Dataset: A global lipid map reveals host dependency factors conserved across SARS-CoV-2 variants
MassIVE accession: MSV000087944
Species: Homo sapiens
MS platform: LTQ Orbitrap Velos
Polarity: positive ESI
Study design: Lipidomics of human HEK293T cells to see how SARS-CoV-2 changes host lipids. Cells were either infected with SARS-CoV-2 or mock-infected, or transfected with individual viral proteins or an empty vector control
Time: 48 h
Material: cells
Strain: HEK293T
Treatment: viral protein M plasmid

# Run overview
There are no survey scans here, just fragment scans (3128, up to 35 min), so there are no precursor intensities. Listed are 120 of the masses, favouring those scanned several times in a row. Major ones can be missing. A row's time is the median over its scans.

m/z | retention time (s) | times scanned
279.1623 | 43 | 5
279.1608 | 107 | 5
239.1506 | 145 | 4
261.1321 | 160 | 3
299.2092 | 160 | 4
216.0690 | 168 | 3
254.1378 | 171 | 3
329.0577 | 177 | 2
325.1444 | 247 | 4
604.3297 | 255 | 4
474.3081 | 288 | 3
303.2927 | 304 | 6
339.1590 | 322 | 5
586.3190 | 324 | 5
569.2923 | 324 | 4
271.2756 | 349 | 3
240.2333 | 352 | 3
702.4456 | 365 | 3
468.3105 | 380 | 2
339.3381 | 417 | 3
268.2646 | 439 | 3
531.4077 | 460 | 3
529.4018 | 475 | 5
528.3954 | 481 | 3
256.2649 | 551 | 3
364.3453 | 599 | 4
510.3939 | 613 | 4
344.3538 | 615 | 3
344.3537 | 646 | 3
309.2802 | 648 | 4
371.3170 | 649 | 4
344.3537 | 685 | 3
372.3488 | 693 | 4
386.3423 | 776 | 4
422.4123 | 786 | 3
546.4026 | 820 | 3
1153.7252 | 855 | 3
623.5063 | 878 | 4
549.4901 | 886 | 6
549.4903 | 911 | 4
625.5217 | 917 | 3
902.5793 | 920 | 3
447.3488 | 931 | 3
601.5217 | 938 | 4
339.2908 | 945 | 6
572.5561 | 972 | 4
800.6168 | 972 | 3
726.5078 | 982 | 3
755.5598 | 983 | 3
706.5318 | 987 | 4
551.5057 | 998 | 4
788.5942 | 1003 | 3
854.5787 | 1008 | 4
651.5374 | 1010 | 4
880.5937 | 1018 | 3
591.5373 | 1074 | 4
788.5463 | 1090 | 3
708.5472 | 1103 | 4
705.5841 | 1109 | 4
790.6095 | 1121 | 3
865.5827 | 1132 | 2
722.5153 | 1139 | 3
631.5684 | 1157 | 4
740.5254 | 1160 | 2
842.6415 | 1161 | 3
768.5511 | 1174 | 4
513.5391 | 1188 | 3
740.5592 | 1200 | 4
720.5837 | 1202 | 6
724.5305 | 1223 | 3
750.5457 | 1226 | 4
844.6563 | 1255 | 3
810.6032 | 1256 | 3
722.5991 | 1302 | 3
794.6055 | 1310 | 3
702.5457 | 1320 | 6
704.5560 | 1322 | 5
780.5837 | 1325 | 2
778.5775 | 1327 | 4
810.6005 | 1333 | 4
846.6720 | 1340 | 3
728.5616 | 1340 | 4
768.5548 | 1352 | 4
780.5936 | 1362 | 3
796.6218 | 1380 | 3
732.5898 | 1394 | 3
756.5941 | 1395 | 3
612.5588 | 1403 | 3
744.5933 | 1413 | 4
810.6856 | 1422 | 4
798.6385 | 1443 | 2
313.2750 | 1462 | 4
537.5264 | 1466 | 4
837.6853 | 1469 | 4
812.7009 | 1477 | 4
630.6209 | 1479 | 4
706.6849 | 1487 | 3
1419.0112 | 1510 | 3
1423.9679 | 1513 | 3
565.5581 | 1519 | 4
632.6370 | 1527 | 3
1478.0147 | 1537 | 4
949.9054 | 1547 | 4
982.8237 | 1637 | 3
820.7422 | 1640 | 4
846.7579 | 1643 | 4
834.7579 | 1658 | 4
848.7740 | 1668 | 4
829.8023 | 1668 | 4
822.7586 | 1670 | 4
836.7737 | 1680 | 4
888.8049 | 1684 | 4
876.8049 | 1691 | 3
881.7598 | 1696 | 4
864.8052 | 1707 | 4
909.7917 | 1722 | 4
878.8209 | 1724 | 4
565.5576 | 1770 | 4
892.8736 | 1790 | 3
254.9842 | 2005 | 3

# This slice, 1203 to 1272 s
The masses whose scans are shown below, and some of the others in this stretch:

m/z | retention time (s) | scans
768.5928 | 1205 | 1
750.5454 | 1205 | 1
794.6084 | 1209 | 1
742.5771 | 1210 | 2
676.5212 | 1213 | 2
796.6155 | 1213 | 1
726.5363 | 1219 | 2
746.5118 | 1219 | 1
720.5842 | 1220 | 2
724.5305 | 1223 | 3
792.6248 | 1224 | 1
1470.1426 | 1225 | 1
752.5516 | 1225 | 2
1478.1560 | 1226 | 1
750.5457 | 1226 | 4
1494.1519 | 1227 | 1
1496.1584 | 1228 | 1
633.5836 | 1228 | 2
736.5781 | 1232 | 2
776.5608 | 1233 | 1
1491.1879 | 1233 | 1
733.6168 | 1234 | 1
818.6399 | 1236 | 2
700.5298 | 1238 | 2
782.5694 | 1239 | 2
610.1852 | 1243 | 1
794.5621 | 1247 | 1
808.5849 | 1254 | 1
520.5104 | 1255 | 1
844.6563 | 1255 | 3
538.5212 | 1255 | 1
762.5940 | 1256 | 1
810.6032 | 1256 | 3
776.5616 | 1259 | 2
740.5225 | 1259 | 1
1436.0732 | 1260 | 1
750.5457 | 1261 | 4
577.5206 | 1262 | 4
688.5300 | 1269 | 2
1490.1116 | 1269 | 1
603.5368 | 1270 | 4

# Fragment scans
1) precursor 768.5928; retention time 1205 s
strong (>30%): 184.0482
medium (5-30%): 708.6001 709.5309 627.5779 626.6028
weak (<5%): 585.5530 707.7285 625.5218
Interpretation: Tentative composition C44H83NO7P+. This scan alone may not settle the call.

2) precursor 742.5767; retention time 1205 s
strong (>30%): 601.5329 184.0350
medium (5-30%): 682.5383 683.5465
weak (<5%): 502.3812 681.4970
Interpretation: Tentative composition C42H81NO7P+. This scan alone may not settle the call. Confidence 0.71.
Annotated peaks: m/z 601.5329 C36H74O4P+ (loss of C6H7NO3)

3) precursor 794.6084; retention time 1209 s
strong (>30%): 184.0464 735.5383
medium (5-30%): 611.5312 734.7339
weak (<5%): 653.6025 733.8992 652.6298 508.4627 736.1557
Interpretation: Tentative composition C46H85NO7P+. This scan alone may not settle the call.

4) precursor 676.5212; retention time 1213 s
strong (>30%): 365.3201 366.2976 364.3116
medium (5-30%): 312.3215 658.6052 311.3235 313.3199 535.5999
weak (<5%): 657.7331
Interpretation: Tentative composition C37H73NO7P+. What was isolated is the M+2 isotope of that ion.

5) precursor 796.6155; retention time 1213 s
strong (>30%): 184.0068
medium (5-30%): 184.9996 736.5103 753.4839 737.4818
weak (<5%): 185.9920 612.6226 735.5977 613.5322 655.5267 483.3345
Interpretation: Tentative composition C46H85NO7P+. What was isolated is the M+2 isotope of that ion.

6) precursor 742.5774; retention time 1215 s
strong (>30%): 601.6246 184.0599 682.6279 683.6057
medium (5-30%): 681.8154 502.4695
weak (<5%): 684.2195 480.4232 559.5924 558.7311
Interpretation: Tentative composition C42H81NO7P+. This scan alone may not settle the call. Some main peaks are unassigned, so the spectrum may be mixed.

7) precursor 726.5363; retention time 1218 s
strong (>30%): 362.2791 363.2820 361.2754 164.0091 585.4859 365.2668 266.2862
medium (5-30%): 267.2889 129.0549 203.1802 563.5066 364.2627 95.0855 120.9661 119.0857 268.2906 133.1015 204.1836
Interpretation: The ion is C41H75NO7P+. What was isolated is the M+2 isotope of that ion. Confidence 0.93.

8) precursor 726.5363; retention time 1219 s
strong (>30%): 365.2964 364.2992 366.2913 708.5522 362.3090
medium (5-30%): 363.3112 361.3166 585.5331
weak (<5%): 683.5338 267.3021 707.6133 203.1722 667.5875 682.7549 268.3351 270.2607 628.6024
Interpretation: Tentative composition C41H75NO7P+. What was isolated is the M+2 isotope of that ion.

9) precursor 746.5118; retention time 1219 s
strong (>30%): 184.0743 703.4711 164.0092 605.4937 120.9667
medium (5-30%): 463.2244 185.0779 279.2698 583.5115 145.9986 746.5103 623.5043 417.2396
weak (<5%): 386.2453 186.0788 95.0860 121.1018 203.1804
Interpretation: Tentative composition C41H74NNaO7P+. Confidence 0.72.
Annotated peaks: m/z 95.0860 C7H11+; m/z 145.9986 C2H6NNaO3P+; m/z 164.0092 C2H8NNaO4P+; m/z 279.2698 C19H35O+; m/z 386.2453 C18H38NNaO4P+; m/z 417.2396 C19H39NaO6P+; m/z 463.2244 C23H37NaO6P+; m/z 583.5115 C39H67O3+ (loss of C2H7NNaO4P); m/z 703.4711 C39H69NaO7P+ (loss of C2H5N); m/z 746.5103 precursor

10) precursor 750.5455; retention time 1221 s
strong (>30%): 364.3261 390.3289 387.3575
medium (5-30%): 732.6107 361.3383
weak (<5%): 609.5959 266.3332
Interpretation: Tentative composition C43H77NO7P+. This scan alone may not settle the call. Confidence 0.77.

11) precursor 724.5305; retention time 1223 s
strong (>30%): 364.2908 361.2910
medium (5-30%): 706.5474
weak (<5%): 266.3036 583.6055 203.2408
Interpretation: The ion is C41H75NO7P+. This scan alone may not settle the call. Confidence 0.90.
Annotated peaks: m/z 361.2910 C27H37+

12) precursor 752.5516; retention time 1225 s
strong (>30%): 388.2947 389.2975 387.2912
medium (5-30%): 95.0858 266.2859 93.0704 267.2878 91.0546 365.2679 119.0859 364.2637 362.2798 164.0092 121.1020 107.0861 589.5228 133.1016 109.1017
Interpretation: Low-mass fragments fit 133.1016 C10H13+, 121.1020 C9H13+, 119.0859 C9H11+, 109.1017 C8H13+, 107.0861 C8H11+, 95.0858 C7H11+, 93.0704 C7H9+, 91.0546 C7H7+.

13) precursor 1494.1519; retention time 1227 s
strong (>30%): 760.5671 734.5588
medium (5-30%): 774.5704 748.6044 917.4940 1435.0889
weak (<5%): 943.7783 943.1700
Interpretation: Tentative composition C80H164N2NaO16P2+. Another ion of the same compound would help confirm this. Some main peaks are unassigned, so the spectrum may be mixed.

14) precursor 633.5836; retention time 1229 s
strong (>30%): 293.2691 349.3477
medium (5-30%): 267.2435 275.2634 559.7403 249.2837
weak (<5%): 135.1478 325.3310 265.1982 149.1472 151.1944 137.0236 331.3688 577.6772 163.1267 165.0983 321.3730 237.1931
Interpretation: Tentative composition C41H77O4+. This scan alone may not settle the call. Some main peaks are unassigned, so the spectrum may be mixed.

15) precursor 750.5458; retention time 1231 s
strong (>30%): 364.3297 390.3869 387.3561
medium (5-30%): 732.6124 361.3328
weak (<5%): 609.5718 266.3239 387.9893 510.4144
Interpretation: Tentative composition C43H77NO7P+. This scan alone may not settle the call. Some main peaks are unassigned, so the spectrum may be mixed.

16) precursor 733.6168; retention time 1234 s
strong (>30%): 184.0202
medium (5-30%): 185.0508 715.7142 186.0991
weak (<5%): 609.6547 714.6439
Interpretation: Tentative composition C41H84N2O6P+. What was isolated is the M+2 isotope of that ion.

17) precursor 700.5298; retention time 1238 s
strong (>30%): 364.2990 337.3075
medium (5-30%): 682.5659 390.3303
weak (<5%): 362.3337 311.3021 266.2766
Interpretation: Tentative composition C39H75NO7P+. Confidence 0.54.
Annotated peaks: m/z 364.2990 C19H43NO3P+

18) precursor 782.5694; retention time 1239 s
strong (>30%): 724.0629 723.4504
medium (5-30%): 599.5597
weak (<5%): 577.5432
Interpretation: Tentative composition C42H82NNaO8P+. This scan alone may not settle the call. Some main peaks are unassigned, so the spectrum may be mixed.

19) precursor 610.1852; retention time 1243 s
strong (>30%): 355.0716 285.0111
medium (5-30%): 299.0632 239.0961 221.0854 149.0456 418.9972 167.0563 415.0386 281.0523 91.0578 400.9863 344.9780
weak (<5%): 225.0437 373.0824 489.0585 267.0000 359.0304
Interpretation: Likely siloxane background ion. Confidence 0.95.

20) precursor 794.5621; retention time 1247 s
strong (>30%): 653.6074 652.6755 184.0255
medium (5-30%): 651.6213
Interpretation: Tentative composition C45H79NO8P+. What was isolated is the M+2 isotope of that ion.

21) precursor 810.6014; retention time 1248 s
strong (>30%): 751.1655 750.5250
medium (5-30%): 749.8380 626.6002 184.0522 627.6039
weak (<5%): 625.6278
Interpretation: Tentative composition C46H85NO8P+. This scan alone may not settle the call. Some main peaks are unassigned, so the spectrum may be mixed.

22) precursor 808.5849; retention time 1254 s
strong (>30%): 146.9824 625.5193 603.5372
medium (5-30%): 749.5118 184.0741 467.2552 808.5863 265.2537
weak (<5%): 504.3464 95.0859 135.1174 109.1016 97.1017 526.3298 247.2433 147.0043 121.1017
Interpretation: Tentatively the lipid PC 36:2 (C44H84NO8P, [M+Na]+). This scan alone may not settle the call. Confidence 0.67.
Annotated peaks: m/z 146.9824 C2H5NaO4P+; m/z 265.2537 C18H33O+; m/z 467.2552 C23H41NaO6P+; m/z 749.5118 C41H75NaO8P+ (loss of C3H9N); m/z 808.5863 precursor

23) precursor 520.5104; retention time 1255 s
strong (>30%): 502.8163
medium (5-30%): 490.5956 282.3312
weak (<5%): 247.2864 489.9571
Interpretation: The ion is C34H66NO2+. This scan alone may not settle the call. Some main peaks are unassigned, so the spectrum may be mixed.

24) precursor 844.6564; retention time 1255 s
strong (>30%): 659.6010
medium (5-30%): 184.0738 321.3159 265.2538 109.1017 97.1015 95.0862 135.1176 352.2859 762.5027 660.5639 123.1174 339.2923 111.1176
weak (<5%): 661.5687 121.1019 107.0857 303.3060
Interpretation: Low-mass fragments fit 135.1176 C10H15+, 123.1174 C9H15+, 111.1176 C8H15+, 109.1017 C8H13+, 97.1015 C7H13+, 95.0862 C7H11+.

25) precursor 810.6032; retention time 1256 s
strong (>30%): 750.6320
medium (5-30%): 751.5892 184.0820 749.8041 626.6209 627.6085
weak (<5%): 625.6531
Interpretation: Tentative composition C46H85NO8P+. Some main peaks are unassigned, so the spectrum may be mixed.

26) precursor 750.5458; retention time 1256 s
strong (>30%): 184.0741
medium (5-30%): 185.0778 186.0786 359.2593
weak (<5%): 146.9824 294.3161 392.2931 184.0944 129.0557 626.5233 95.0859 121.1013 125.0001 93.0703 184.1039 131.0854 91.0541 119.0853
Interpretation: Tentative composition C43H77NO7P+. Confidence 0.82. Class: Glycerophospholipids.
Annotated peaks: m/z 184.0741 C5H15NO4P+; m/z 359.2593 C23H35O3+

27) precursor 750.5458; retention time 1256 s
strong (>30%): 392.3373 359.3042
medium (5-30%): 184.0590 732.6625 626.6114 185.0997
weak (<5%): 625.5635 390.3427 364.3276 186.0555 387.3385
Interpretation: Tentative composition C43H77NO7P+. This scan alone may not settle the call.

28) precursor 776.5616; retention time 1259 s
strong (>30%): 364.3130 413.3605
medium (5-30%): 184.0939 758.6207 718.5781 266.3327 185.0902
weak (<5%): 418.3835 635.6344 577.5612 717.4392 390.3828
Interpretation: The ion is C45H79NO7P+. This scan alone may not settle the call.

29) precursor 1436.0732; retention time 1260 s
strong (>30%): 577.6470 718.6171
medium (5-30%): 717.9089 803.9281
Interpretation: Tentative composition C78H153N2O16P2+. Another ion of the same compound would help confirm this. Some main peaks are unassigned, so the spectrum may be mixed.

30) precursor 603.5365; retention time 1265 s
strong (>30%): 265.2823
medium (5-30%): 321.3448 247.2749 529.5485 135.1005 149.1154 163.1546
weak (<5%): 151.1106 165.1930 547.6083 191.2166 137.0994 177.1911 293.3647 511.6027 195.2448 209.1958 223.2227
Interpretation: Tentative composition C39H71O4+. Some main peaks are unassigned, so the spectrum may be mixed.

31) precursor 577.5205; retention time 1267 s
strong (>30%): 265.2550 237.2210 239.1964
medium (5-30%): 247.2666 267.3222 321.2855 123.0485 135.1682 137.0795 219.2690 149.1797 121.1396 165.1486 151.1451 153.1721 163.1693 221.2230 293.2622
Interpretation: Tentative composition C37H69O4+.

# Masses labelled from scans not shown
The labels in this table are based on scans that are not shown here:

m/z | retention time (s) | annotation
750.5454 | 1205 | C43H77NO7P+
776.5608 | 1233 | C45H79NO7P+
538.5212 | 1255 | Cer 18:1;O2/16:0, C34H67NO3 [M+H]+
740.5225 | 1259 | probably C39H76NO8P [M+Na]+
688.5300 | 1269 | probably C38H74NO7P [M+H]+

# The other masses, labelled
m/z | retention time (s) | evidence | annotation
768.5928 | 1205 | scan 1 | tentatively C44H83NO7P+
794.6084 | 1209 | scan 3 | tentatively C46H85NO7P+
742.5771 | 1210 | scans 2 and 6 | tentatively C42H81NO7P+
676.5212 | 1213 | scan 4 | perhaps an isotope peak of C37H73NO7P+
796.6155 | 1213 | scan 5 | perhaps an isotope peak of C46H85NO7P+
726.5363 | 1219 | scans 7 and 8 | perhaps an isotope peak of C41H75NO7P+
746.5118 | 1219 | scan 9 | tentatively C41H74NNaO7P+
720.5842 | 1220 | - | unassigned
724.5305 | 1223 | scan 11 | probably C41H75NO7P+
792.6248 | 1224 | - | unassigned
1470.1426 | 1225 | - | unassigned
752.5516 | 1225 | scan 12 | unassigned
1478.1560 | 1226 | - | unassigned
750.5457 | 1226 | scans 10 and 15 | tentatively C43H77NO7P+
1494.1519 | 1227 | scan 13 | tentatively C80H164N2NaO16P2+ (the spectrum may be mixed)
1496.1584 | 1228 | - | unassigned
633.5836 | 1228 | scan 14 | tentatively C41H77O4+ (the spectrum may be mixed)
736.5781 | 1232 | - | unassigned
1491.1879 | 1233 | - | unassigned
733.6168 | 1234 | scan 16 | perhaps an isotope peak of C41H84N2O6P+
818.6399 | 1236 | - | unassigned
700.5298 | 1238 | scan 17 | tentatively C39H75NO7P+
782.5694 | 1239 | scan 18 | tentatively C42H82NNaO8P+ (the spectrum may be mixed)
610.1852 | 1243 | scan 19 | probably a siloxane background ion
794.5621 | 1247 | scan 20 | perhaps an isotope peak of C45H79NO8P+
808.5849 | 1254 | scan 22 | tentatively PC 36:2, C44H84NO8P [M+Na]+
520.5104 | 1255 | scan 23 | probably C34H66NO2+ (the spectrum may be mixed)
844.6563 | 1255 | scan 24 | unassigned
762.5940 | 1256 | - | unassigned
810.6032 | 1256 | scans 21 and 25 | tentatively C46H85NO8P+ (the spectrum may be mixed)
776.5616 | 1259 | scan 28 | probably C45H79NO7P+
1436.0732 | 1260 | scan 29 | tentatively C78H153N2O16P2+ (the spectrum may be mixed)
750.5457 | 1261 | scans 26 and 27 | tentatively C43H77NO7P+
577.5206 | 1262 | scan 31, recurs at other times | tentatively C37H69O4+ (perhaps background, or a peak's tail)
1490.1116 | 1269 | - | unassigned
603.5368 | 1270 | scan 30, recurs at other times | tentatively C39H71O4+ (the spectrum may be mixed) (perhaps background, or a peak's tail)